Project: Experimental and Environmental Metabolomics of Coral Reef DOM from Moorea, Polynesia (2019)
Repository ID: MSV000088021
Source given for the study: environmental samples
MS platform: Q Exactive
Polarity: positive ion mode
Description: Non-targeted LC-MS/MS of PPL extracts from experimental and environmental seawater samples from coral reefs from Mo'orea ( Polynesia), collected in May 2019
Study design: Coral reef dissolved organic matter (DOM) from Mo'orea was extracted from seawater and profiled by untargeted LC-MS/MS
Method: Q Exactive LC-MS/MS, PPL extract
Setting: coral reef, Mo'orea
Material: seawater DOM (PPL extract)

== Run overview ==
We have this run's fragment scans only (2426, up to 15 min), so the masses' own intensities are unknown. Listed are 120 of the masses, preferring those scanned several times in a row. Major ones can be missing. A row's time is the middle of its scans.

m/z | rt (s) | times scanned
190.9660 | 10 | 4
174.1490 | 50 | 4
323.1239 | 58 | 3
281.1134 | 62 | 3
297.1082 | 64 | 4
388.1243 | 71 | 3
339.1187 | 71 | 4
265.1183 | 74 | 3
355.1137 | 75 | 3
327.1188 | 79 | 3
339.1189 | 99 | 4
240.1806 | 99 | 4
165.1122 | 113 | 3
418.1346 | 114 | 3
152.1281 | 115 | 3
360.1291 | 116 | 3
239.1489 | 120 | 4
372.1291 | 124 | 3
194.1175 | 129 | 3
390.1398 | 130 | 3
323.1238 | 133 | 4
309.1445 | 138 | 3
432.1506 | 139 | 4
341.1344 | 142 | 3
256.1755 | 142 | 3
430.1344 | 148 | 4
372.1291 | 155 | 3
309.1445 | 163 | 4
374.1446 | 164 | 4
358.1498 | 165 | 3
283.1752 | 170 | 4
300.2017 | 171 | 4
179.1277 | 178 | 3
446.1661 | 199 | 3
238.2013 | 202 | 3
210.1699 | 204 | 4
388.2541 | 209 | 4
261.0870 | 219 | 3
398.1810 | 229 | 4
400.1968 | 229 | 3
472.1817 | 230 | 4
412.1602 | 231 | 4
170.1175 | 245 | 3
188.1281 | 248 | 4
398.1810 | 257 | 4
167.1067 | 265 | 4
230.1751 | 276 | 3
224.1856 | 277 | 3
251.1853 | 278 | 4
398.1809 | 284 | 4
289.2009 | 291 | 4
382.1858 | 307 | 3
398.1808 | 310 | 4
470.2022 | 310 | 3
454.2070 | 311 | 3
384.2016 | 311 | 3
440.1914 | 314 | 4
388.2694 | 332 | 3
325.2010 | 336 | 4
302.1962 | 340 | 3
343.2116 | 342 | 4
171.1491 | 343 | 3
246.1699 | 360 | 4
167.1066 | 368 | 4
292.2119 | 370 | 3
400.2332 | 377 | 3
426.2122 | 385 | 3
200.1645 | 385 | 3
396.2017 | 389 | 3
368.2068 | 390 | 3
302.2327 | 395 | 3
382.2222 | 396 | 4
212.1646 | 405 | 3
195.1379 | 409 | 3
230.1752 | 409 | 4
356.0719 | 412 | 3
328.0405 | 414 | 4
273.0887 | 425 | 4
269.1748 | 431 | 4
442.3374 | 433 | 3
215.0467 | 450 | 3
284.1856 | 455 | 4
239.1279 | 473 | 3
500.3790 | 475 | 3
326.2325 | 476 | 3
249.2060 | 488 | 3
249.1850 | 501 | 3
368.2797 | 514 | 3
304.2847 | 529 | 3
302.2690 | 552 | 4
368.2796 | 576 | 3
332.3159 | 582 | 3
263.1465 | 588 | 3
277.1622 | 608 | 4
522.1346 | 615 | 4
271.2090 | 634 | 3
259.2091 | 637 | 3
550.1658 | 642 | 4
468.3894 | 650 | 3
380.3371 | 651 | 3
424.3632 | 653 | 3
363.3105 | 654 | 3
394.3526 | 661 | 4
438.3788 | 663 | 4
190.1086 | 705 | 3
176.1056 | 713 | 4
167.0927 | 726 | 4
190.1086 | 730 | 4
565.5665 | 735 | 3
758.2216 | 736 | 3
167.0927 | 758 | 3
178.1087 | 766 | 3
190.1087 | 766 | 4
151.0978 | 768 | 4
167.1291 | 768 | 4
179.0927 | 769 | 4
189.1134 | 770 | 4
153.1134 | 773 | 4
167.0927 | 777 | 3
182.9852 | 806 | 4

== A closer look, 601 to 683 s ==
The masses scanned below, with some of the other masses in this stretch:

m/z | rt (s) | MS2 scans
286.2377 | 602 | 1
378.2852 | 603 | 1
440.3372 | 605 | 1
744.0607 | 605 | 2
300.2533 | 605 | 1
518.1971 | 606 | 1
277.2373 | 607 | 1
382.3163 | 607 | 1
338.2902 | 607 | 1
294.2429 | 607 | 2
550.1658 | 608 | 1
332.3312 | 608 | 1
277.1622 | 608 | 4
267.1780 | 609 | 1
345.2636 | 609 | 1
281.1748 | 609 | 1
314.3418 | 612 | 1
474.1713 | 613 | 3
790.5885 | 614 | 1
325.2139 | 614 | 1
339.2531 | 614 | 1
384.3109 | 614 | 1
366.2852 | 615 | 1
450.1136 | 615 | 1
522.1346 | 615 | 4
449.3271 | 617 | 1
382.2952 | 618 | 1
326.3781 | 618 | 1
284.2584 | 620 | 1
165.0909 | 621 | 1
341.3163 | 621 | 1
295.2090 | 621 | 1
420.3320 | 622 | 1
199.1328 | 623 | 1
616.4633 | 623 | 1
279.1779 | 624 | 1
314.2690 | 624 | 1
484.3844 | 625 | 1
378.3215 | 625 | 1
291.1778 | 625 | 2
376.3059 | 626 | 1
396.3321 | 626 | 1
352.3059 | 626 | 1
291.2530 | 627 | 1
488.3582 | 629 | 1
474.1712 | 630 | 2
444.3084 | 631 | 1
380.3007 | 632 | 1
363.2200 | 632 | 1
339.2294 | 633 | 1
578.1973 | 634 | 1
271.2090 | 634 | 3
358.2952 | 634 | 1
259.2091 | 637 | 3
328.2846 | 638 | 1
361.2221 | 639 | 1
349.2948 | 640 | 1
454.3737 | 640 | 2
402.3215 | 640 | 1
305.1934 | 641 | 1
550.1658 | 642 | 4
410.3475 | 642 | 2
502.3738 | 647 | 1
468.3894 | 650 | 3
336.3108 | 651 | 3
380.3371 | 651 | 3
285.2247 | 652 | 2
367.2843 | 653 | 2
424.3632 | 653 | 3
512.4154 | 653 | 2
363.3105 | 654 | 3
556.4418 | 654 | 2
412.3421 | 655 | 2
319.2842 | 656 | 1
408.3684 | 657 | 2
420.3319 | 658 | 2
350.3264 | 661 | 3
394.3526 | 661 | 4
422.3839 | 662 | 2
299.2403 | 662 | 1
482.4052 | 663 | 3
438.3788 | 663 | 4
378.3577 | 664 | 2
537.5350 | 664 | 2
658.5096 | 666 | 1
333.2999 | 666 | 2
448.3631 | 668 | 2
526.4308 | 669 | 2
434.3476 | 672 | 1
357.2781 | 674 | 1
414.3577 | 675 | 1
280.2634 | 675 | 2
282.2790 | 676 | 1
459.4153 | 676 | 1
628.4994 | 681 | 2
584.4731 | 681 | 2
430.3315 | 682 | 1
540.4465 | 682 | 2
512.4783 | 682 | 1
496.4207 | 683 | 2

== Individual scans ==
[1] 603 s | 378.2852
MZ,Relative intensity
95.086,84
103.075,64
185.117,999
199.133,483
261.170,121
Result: C19H40NO6+; most likely C19H36O6 as [M+NH4]+. No structure assigned.
Annotated peaks: 261.170: C13H25O5+; 199.133: C11H19O3+; 185.117: C10H17O3+; 103.075: C5H11O2+; 95.086: C7H11+

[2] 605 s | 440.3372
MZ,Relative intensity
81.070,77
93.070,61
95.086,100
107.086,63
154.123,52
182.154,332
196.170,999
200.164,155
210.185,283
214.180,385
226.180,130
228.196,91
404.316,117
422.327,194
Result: Best ion formula, uncertain: C25H46NO5+.
Annotated peaks: 422.327: C25H44NO4+ (H2O lost); 404.316: C25H42NO3+ (2 H2O lost); 228.196: C13H26NO2+; 226.180: C13H24NO2+; 214.180: C12H24NO2+; 210.185: C13H24NO+; 200.164: C11H22NO2+; 196.170: C12H22NO+; 182.154: C11H20NO+; 154.123: C9H16NO+; 107.086: C8H11+; 95.086: C7H11+; 93.070: C7H9+; 81.070: C6H9+

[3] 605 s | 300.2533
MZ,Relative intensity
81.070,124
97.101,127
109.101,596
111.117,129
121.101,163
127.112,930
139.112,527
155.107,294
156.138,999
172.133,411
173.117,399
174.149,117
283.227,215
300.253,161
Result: Composition C17H34NO3+; not identified further.
Annotated peaks: 300.253: precursor; 283.227: C17H31O3+ (NH3 lost); 174.149: C9H20NO2+; 173.117: C9H17O3+; 172.133: C9H18NO2+; 156.138: C9H18NO+; 155.107: C9H15O2+; 139.112: C9H15O+; 127.112: C8H15O+; 121.101: C9H13+; 111.117: C8H15+; 109.101: C8H13+; 97.101: C7H13+; 81.070: C6H9+

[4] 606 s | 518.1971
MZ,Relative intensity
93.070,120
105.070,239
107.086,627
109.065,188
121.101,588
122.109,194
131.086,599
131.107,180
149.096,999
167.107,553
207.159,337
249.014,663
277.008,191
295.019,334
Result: Ranked ion formulas (unconfirmed): C21H32N3O12+ 0.09. Low-mass fragments fit 167.107 C10H15O2+, 149.096 C10H13O+, 131.107 C7H15O2+, 131.086 C10H11+, 121.101 C9H13+, 109.065 C7H9O+, 107.086 C8H11+, 105.070 C8H9+, 93.070 C7H9+.

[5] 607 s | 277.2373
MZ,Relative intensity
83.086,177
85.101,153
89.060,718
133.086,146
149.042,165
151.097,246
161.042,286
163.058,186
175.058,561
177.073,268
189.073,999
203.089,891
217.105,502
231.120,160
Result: C15H33O4+; most likely C15H32O4 as [M+H]+. No structure assigned.

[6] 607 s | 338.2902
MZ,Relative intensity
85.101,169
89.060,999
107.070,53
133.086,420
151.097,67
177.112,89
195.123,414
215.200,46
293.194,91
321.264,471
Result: C17H40NO5+; most likely C17H36O5 as [M+NH4]+. No structure assigned. Class: Organooxygen compounds.
Ranked candidates for C17H36O5 [M+NH4]+: 2-[2-[2-(2-nonoxyethoxy)ethoxy]ethoxy]ethanol, CCCCCCCCCOCCOCCOCCOCCO (0.34); 2-[2-[2-[2-(7-methyloctoxy)ethoxy]ethoxy]ethoxy]ethanol, CC(C)CCCCCCOCCOCCOCCOCCO (0.06); other (0.60)
Annotated peaks: 321.264: C17H37O5+ (NH3 lost); 195.123: C8H19O5+; 151.097: C6H15O4+; 107.070: C4H11O3+; 85.101: C6H13+

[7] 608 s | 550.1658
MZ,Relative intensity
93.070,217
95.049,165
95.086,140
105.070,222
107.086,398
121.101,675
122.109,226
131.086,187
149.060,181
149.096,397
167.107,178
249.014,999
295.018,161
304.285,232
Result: Low-mass fragments fit 167.107 C10H15O2+, 149.096 C10H13O+, 131.086 C10H11+, 121.101 C9H13+, 107.086 C8H11+, 105.070 C8H9+, 95.086 C7H11+, 95.049 C6H7O+, 93.070 C7H9+.

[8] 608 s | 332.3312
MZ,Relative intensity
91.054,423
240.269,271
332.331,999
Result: Composition C23H42N+; not identified further. Class: Benzene and substituted derivatives.
Annotated peaks: 332.331: precursor; 240.269: C16H34N+ (C7H8 lost); 91.054: C7H7+

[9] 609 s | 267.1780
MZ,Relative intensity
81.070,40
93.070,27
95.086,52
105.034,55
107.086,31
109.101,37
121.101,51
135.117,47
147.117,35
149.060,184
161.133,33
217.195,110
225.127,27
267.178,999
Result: Best ion formula, uncertain: C16H27OS+. A better scan would help confirm this.
Annotated peaks: 267.178: precursor; 217.195: C16H25+ (H2OS lost); 161.133: C12H17+; 147.117: C11H15+; 135.117: C10H15+; 121.101: C9H13+; 109.101: C8H13+; 107.086: C8H11+; 105.034: C7H5O+; 95.086: C7H11+; 93.070: C7H9+; 81.070: C6H9+

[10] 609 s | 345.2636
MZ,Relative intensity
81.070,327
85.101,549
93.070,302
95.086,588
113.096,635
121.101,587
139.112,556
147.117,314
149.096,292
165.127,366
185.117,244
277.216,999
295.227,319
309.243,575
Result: A weak lead: FA 18:1;O3 methyl ester, C19H36O5, [M+H]+.
Annotated peaks: 309.243: C19H33O3+ (2 H2O lost); 295.227: C18H31O3+; 277.216: C18H29O2+; 185.117: C10H17O3+; 165.127: C11H17O+; 149.096: C10H13O+; 147.117: C11H15+; 139.112: C9H15O+; 121.101: C9H13+; 113.096: C7H13O+; 95.086: C7H11+; 93.070: C7H9+; 85.101: C6H13+; 81.070: C6H9+

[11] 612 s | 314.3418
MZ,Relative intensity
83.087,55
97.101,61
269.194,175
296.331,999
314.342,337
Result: A weak lead: SPB 20:0;O, C20H43NO, [M+H]+.
Annotated peaks: 314.342: precursor; 296.331: C20H42N+ (H2O lost); 97.101: C7H13+; 83.087: C6H11+

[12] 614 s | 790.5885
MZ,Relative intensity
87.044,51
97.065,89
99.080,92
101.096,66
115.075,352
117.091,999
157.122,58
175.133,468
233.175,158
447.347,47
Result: [M+NH4]+ of C39H80O14, probably CC(O)COC(C)COC(C)COC(C)COC(C)COC(C)COC(C)COC(C)COC(C)COC(C)COC(C)COC(C)COC(C)CO. Class: Organooxygen compounds.
Ranked candidates for C39H80O14 [M+NH4]+: CC(O)COC(C)COC(C)COC(C)COC(C)COC(C)COC(C)COC(C)COC(C)COC(C)COC(C)COC(C)COC(C)CO (0.76); other (0.24)
Annotated peaks: 233.175: C12H25O4+; 175.133: C9H19O3+; 157.122: C9H17O2+; 117.091: C6H13O2+; 115.075: C6H11O2+; 101.096: C6H13O+; 99.080: C6H11O+; 97.065: C6H9O+; 87.044: C4H7O2+

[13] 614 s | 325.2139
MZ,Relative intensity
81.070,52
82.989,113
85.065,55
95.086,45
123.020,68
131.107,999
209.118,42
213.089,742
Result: Best ion formula, uncertain: C15H34O5P+.
Annotated peaks: 213.089: C7H18O5P+; 131.107: C7H15O2+; 123.020: C3H8O3P+; 95.086: C7H11+; 85.065: C5H9O+; 82.989: H4O3P+; 81.070: C6H9+

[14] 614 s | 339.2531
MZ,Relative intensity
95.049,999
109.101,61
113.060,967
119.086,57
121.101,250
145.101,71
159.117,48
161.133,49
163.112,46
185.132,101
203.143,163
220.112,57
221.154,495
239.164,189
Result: C20H35O4+; most likely C20H34O4 as [M+H]+. No structure assigned.
Annotated peaks: 239.164: C14H23O3+; 221.154: C14H21O2+; 185.132: C14H17+; 163.112: C11H15O+; 161.133: C12H17+; 159.117: C12H15+; 145.101: C11H13+; 121.101: C9H13+; 119.086: C9H11+; 113.060: C6H9O2+; 109.101: C8H13+; 95.049: C6H7O+

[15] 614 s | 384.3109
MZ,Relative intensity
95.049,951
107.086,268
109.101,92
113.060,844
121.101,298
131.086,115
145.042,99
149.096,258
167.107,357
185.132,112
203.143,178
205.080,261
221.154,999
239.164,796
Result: Best ion formula, uncertain: C22H42NO4+. This ion alone may not settle the call.
Annotated peaks: 239.164: C14H23O3+; 203.143: C14H19O+; 185.132: C14H17+; 167.107: C10H15O2+; 149.096: C10H13O+; 131.086: C10H11+; 121.101: C9H13+; 113.060: C6H9O2+; 109.101: C8H13+; 107.086: C8H11+; 95.049: C6H7O+

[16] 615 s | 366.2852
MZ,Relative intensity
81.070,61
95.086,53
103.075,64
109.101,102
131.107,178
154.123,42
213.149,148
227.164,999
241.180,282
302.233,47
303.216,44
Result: Best ion formula, uncertain: C18H40NO6+. A better scan would help confirm this. Some main peaks are unassigned, so the spectrum may be mixed.

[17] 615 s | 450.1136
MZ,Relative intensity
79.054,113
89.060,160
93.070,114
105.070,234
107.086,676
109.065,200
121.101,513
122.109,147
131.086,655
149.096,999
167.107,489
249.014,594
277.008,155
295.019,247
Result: Ranked ion formulas (unconfirmed): C28H17FNO4+ 0.50. Low-mass fragments fit 167.107 C10H15O2+, 149.096 C10H13O+, 131.086 C10H11+, 121.101 C9H13+, 109.065 C7H9O+, 107.086 C8H11+, 105.070 C8H9+, 93.070 C7H9+, 89.060 C4H9O2+, 79.054 C6H7+. Commonly read as 89.060 (polyethylene glycol unit), though other structures fit.

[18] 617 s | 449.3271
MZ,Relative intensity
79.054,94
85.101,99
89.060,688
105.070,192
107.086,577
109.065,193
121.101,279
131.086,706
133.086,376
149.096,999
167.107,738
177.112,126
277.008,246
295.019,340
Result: Low-mass fragments fit 167.107 C10H15O2+, 149.096 C10H13O+, 133.086 C6H13O3+, 131.086 C10H11+, 121.101 C9H13+, 109.065 C7H9O+, 107.086 C8H11+, 105.070 C8H9+, 89.060 C4H9O2+, 85.101 C6H13+, 79.054 C6H7+. Commonly read as 133.086 (polyethylene glycol unit), 89.060 (polyethylene glycol unit), though other structures fit.

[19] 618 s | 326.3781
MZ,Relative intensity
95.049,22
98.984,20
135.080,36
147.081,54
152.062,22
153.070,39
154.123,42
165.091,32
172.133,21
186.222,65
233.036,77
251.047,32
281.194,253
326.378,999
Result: Best ion formula, uncertain: C22H48N+.

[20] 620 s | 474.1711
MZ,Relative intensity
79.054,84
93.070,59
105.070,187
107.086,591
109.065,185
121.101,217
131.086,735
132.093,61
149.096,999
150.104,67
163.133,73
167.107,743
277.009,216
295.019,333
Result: Low-mass fragments fit 167.107 C10H15O2+, 163.133 C8H19O3+, 149.096 C10H13O+, 131.086 C10H11+, 121.101 C9H13+, 109.065 C7H9O+, 107.086 C8H11+, 105.070 C8H9+, 93.070 C7H9+, 79.054 C6H7+.

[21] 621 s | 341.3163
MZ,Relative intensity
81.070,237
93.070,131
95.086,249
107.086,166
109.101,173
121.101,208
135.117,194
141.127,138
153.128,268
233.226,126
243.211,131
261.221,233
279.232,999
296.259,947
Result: Best ion formula, uncertain: C20H41N2O2+. This ion alone may not settle the call.
Annotated peaks: 296.259: C18H34NO2+ (C2H7N lost); 233.226: C17H29+; 153.128: C10H17O+; 141.127: C9H17O+; 135.117: C10H15+; 121.101: C9H13+; 109.101: C8H13+; 107.086: C8H11+; 95.086: C7H11+; 93.070: C7H9+; 81.070: C6H9+

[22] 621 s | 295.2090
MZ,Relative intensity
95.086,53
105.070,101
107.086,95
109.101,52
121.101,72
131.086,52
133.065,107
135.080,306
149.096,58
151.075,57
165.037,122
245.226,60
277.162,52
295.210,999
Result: Best ion formula, uncertain: C17H28NO3+. The selected precursor is its M+1 isotope peak.

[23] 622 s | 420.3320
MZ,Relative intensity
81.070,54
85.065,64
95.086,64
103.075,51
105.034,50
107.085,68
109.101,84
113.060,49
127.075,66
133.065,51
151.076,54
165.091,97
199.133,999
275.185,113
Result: C22H46NO6+; most likely C22H42O6 as [M+NH4]+. No structure assigned. A better scan would help confirm this.
Annotated peaks: 275.185: C14H27O5+; 199.133: C11H19O3+; 165.091: C10H13O2+; 151.076: C9H11O2+; 133.065: C9H9O+; 127.075: C7H11O2+; 113.060: C6H9O2+; 109.101: C8H13+; 107.085: C8H11+; 105.034: C7H5O+; 103.075: C5H11O2+; 95.086: C7H11+; 85.065: C5H9O+; 81.070: C6H9+

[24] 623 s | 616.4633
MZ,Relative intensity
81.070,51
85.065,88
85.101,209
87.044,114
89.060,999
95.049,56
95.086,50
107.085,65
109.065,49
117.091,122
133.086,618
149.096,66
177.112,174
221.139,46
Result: Tentatively CCCCCCCCCCOCCOCCOCCOCCOCCOCCOCCOCCOCCOCCO or a related isomer (C30H62O11, [M+NH4]+). Class: Organooxygen compounds.
Ranked candidates for C30H62O11 [M+NH4]+: CCCCCCCCCCOCCOCCOCCOCCOCCOCCOCCOCCOCCOCCO (0.35); other (0.65)
Annotated peaks: 221.139: C10H21O5+; 177.112: C8H17O4+; 149.096: C10H13O+; 133.086: C6H13O3+; 117.091: C6H13O2+; 109.065: C7H9O+; 107.085: C8H11+; 95.086: C7H11+; 95.049: C6H7O+; 89.060: C4H9O2+; 87.044: C4H7O2+; 85.101: C6H13+; 85.065: C5H9O+; 81.070: C6H9+

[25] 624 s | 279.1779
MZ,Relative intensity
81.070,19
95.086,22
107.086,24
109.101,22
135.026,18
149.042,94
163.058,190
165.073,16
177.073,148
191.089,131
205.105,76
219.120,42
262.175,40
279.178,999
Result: Best ion formula, uncertain: C17H27OS+.
Annotated peaks: 279.178: precursor; 262.175: C17H26S+•; 219.120: C14H19S+ (C3H8O lost); 205.105: C13H17S+ (C4H10O lost); 191.089: C12H15S+ (C5H12O lost); 177.073: C11H13S+; 165.073: C10H13S+; 163.058: C10H11S+; 149.042: C9H9S+; 135.026: C8H7S+; 109.101: C8H13+; 107.086: C8H11+; 95.086: C7H11+; 81.070: C6H9+

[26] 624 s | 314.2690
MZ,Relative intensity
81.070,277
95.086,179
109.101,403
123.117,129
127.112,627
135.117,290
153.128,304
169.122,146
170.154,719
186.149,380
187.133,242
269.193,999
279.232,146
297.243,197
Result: Composition C18H36NO3+; not identified further.
Annotated peaks: 297.243: C18H33O3+ (NH3 lost); 279.232: C18H31O2+ (H2O + NH3 lost); 187.133: C10H19O3+; 186.149: C10H20NO2+; 170.154: C10H20NO+; 169.122: C10H17O2+; 153.128: C10H17O+; 135.117: C10H15+; 127.112: C8H15O+; 123.117: C9H15+; 109.101: C8H13+; 95.086: C7H11+; 81.070: C6H9+

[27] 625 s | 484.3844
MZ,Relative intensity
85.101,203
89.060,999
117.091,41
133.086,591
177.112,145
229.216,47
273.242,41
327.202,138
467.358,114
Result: Tentatively CCCCCCCCCCOCCOCCOCCOCCOCCOCCOCCO or a related isomer (C24H50O8, [M+NH4]+). Class: Organooxygen compounds.
Annotated peaks: 467.358: C24H51O8+ (NH3 lost); 327.202: C14H31O8+; 229.216: C14H29O2+; 177.112: C8H17O4+; 133.086: C6H13O3+; 117.091: C6H13O2+; 89.060: C4H9O2+; 85.101: C6H13+

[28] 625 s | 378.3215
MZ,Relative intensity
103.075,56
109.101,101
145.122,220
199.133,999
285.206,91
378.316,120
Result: C20H44NO5+; most likely C20H40O5 as [M+NH4]+. No structure assigned. A better scan would help confirm this.
Ranked candidates: 1,6,11,16,21-pentaoxacyclopentacosane, C1CCOCCCCOCCCCOCCCCOCCCCOC1 as [M+NH4]+ (0.48); 4-[4-[4-[4-(4-aminobutoxy)butoxy]butoxy]butoxy]butan-1-ol, NCCCCOCCCCOCCCCOCCCCOCCCCO as [M+H]+ (0.04); other (0.48)
Annotated peaks: 199.133: C11H19O3+; 145.122: C8H17O2+; 109.101: C8H13+; 103.075: C5H11O2+

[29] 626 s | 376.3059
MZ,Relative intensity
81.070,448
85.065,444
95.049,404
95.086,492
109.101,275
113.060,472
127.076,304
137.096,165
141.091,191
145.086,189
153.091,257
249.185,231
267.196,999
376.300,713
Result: Ranked ion formulas (unconfirmed): C20H42NO5+ 0.64. Assuming C20H42NO5+: assigned product ions: 153.091 C9H13O2+, 145.086 C7H13O3+, 141.091 C8H13O2+, 137.096 C9H13O+, 127.076 C7H11O2+, 113.060 C6H9O2+, 109.101 C8H13+, 95.086 C7H11+, 95.049 C6H7O+, 85.065 C5H9O+, 81.070 C6H9+.

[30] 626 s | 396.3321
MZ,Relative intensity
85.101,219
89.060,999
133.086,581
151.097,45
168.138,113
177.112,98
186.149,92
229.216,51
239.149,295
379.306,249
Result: Tentatively 2-[2-[2-[2-(2-decoxyethoxy)ethoxy]ethoxy]ethoxy]ethanol, CCCCCCCCCCOCCOCCOCCOCCOCCO or a related isomer (C20H42O6, [M+NH4]+). Class: Organooxygen compounds.
Annotated peaks: 379.306: C20H43O6+ (NH3 lost); 239.149: C10H23O6+; 186.149: C10H20NO2+; 177.112: C8H17O4+; 168.138: C10H18NO+; 151.097: C6H15O4+; 133.086: C6H13O3+; 89.060: C4H9O2+; 85.101: C6H13+

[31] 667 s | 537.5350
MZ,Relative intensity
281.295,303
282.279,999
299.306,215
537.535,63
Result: Likely N-[2-(hexadecanoylamino)ethyl]hexadecanamide, CCCCCCCCCCCCCCCC(=O)NCCNC(=O)CCCCCCCCCCCCCCC or a close isomer (C34H68N2O2, [M+H]+).
Annotated peaks: 537.535: precursor; 299.306: C18H39N2O+; 282.279: C18H36NO+; 281.295: C18H37N2+

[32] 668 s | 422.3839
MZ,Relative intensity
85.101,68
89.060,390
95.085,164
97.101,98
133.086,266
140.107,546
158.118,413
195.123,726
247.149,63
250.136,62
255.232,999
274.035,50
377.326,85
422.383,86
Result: Best ion formula, uncertain: C23H52NO5+.
Annotated peaks: 422.383: precursor; 377.326: C21H45O5+ (C2H7N lost); 195.123: C8H19O5+; 158.118: C8H16NO2+; 97.101: C7H13+; 95.085: C7H11+; 85.101: C6H13+

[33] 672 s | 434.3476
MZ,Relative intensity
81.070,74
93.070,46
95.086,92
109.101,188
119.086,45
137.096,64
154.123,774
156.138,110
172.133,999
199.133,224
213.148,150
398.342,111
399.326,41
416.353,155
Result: Best ion formula, uncertain: C23H48NO6+. A better scan would help confirm this.
Annotated peaks: 213.148: C12H21O3+; 199.133: C11H19O3+; 172.133: C9H18NO2+; 156.138: C9H18NO+; 154.123: C9H16NO+; 137.096: C9H13O+; 119.086: C9H11+; 109.101: C8H13+; 95.086: C7H11+; 93.070: C7H9+; 81.070: C6H9+

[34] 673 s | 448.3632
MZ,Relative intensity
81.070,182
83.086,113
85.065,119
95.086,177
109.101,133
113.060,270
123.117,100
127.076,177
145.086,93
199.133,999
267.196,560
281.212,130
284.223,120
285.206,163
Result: C24H50NO6+; most likely C24H46O6 as [M+NH4]+. No structure assigned. A better scan would help confirm this.
Annotated peaks: 199.133: C11H19O3+; 145.086: C7H13O3+; 127.076: C7H11O2+; 123.117: C9H15+; 113.060: C6H9O2+; 109.101: C8H13+; 95.086: C7H11+; 85.065: C5H9O+; 83.086: C6H11+; 81.070: C6H9+

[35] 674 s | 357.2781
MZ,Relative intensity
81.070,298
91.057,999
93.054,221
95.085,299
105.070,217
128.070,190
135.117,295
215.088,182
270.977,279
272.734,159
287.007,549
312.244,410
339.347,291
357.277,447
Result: Best ion formula, uncertain: C24H37O2+. A better scan would help confirm this.

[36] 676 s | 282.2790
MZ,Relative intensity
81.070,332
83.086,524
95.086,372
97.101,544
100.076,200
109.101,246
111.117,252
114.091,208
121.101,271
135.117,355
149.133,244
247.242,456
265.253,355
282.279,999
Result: A weak lead: FA 18:1 amide, C18H35NO, [M+H]+.
Annotated peaks: 282.279: precursor; 265.253: C18H33O+ (NH3 lost); 247.242: C18H31+ (H2O + NH3 lost); 149.133: C11H17+; 135.117: C10H15+; 121.101: C9H13+; 114.091: C6H12NO+; 111.117: C8H15+; 109.101: C8H13+; 100.076: C5H10NO+; 97.101: C7H13+; 95.086: C7H11+; 83.086: C6H11+; 81.070: C6H9+

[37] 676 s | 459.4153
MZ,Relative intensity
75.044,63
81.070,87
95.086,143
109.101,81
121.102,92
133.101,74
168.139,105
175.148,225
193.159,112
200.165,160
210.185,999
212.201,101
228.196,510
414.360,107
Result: Best ion formula, uncertain: C26H55N2O4+. This ion alone may not settle the call.
Annotated peaks: 228.196: C13H26NO2+; 212.201: C13H26NO+; 210.185: C13H24NO+; 200.165: C11H22NO2+; 193.159: C13H21O+; 175.148: C13H19+; 168.139: C10H18NO+; 133.101: C10H13+; 121.102: C9H13+; 109.101: C8H13+; 95.086: C7H11+; 81.070: C6H9+; 75.044: C3H7O2+

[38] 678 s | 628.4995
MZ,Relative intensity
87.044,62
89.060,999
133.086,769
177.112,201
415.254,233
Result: Tentatively CCCCCCCCCCCCCCOCCOCCOCCOCCOCCOCCOCCOCCOCCO or a related isomer (C32H66O10, [M+NH4]+). Class: Organooxygen compounds.
Annotated peaks: 415.254: C18H39O10+; 177.112: C8H17O4+; 133.086: C6H13O3+; 89.060: C4H9O2+; 87.044: C4H7O2+

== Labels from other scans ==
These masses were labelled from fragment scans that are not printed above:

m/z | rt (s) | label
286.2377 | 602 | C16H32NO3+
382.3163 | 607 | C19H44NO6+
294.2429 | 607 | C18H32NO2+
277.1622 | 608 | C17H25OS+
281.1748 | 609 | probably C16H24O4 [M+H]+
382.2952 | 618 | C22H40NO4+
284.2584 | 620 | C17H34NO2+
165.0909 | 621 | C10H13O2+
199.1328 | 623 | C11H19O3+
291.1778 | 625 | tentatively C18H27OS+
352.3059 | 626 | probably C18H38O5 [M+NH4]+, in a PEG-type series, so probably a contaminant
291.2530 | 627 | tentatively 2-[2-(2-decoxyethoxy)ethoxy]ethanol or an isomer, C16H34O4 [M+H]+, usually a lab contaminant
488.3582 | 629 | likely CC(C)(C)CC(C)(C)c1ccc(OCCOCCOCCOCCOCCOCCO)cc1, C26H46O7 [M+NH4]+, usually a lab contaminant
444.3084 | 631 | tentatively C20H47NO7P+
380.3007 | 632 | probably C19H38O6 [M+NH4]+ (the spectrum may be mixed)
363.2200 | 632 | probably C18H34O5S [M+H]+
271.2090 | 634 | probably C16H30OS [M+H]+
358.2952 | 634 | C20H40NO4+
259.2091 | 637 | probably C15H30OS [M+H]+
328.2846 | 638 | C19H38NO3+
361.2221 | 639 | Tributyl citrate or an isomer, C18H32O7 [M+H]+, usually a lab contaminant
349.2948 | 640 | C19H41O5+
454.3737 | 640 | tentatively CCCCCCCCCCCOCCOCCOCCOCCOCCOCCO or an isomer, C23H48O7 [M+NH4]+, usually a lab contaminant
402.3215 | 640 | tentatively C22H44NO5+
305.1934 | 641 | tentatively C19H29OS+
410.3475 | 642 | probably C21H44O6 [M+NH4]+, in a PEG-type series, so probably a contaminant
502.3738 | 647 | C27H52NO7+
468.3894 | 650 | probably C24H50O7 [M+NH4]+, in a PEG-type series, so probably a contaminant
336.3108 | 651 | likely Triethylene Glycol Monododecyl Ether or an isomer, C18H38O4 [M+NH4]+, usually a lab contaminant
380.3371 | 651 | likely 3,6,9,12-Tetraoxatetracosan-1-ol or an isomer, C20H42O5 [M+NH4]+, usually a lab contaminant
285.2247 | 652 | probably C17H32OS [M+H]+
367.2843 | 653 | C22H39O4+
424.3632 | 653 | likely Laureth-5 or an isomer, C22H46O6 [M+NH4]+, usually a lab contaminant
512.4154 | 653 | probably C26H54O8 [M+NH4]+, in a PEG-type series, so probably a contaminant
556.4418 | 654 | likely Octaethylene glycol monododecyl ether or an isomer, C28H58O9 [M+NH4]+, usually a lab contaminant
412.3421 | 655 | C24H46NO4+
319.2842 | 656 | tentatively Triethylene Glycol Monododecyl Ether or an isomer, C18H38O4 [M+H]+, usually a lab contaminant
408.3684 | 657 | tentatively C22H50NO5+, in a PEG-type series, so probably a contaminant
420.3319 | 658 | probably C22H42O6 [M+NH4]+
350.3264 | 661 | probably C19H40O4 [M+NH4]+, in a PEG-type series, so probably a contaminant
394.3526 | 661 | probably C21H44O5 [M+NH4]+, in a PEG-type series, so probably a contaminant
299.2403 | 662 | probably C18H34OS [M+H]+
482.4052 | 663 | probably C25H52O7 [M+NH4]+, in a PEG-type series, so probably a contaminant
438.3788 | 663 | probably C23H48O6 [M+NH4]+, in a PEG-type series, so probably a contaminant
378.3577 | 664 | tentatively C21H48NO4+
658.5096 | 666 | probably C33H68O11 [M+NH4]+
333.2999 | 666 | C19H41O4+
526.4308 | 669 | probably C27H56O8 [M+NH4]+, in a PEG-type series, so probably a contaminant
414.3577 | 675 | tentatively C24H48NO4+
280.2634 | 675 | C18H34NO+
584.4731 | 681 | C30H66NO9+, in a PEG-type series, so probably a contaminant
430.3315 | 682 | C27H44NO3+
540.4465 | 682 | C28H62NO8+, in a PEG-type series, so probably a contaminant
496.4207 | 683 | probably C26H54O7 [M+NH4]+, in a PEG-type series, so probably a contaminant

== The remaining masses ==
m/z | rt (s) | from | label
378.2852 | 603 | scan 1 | probably C19H36O6 [M+NH4]+
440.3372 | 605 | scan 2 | tentatively C25H46NO5+
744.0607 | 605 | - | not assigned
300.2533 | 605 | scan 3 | C17H34NO3+
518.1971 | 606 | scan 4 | not assigned
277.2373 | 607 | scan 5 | probably C15H32O4 [M+H]+
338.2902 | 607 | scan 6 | probably C17H36O5 [M+NH4]+
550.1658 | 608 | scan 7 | not assigned
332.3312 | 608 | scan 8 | C23H42N+
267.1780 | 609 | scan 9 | tentatively C16H27OS+
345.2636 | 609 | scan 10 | tentatively FA 18:1;O3 methyl ester, C19H36O5 [M+H]+
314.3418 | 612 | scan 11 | tentatively SPB 20:0;O, C20H43NO [M+H]+
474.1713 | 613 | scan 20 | not assigned
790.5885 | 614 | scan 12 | likely CC(O)COC(C)COC(C)COC(C)COC(C)COC(C)COC(C)COC(C)COC(C)COC(C)COC(C)COC(C)COC(C)CO, C39H80O14 [M+NH4]+, usually a lab contaminant
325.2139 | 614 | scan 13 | tentatively C15H34O5P+
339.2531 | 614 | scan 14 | probably C20H34O4 [M+H]+
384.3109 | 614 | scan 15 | tentatively C22H42NO4+
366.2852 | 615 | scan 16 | tentatively C18H40NO6+ (the spectrum may be mixed)
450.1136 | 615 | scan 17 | not assigned
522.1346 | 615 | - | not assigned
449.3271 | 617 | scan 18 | not assigned
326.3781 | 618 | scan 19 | tentatively C22H48N+
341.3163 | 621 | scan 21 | tentatively C20H41N2O2+
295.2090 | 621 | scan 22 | perhaps an isotope peak of C17H28NO3+
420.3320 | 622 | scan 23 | probably C22H42O6 [M+NH4]+
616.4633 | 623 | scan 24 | tentatively CCCCCCCCCCOCCOCCOCCOCCOCCOCCOCCOCCOCCOCCO or an isomer, C30H62O11 [M+NH4]+, usually a lab contaminant
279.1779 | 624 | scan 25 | tentatively C17H27OS+
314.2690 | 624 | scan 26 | C18H36NO3+
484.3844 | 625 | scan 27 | tentatively CCCCCCCCCCOCCOCCOCCOCCOCCOCCOCCO or an isomer, C24H50O8 [M+NH4]+, usually a lab contaminant
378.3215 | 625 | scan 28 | probably C20H40O5 [M+NH4]+
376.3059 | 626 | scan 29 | not assigned
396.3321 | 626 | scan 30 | tentatively 2-[2-[2-[2-(2-decoxyethoxy)ethoxy]ethoxy]ethoxy]ethanol or an isomer, C20H42O6 [M+NH4]+, usually a lab contaminant
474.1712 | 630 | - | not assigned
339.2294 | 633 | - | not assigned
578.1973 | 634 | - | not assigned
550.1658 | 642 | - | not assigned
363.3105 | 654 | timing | probably [M+H]+ of the molecule that gives 380.3371 (likely 3,6,9,12-Tetraoxatetracosan-1-ol or an isomer), usually a lab contaminant
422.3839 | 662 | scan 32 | tentatively C23H52NO5+
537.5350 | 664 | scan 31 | likely N-[2-(hexadecanoylamino)ethyl]hexadecanamide or an isomer, C34H68N2O2 [M+H]+, usually a lab contaminant
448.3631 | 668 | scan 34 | probably C24H46O6 [M+NH4]+
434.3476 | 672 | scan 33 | tentatively C23H48NO6+
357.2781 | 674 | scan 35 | tentatively C24H37O2+
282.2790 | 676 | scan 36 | tentatively FA 18:1 amide, C18H35NO [M+H]+, usually a lab contaminant
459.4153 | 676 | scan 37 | tentatively C26H55N2O4+
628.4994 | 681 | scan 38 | tentatively CCCCCCCCCCCCCCOCCOCCOCCOCCOCCOCCOCCOCCOCCO or an isomer, C32H66O10 [M+NH4]+, usually a lab contaminant
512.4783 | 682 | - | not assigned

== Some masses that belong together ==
- At 651 s, 2 masses probably come from one molecule, likely 3,6,9,12-Tetraoxatetracosan-1-ol or an isomer (C20H42O5), usually a lab contaminant: 380.3371 [M+NH4]+ and 363.3105 [M+H]+.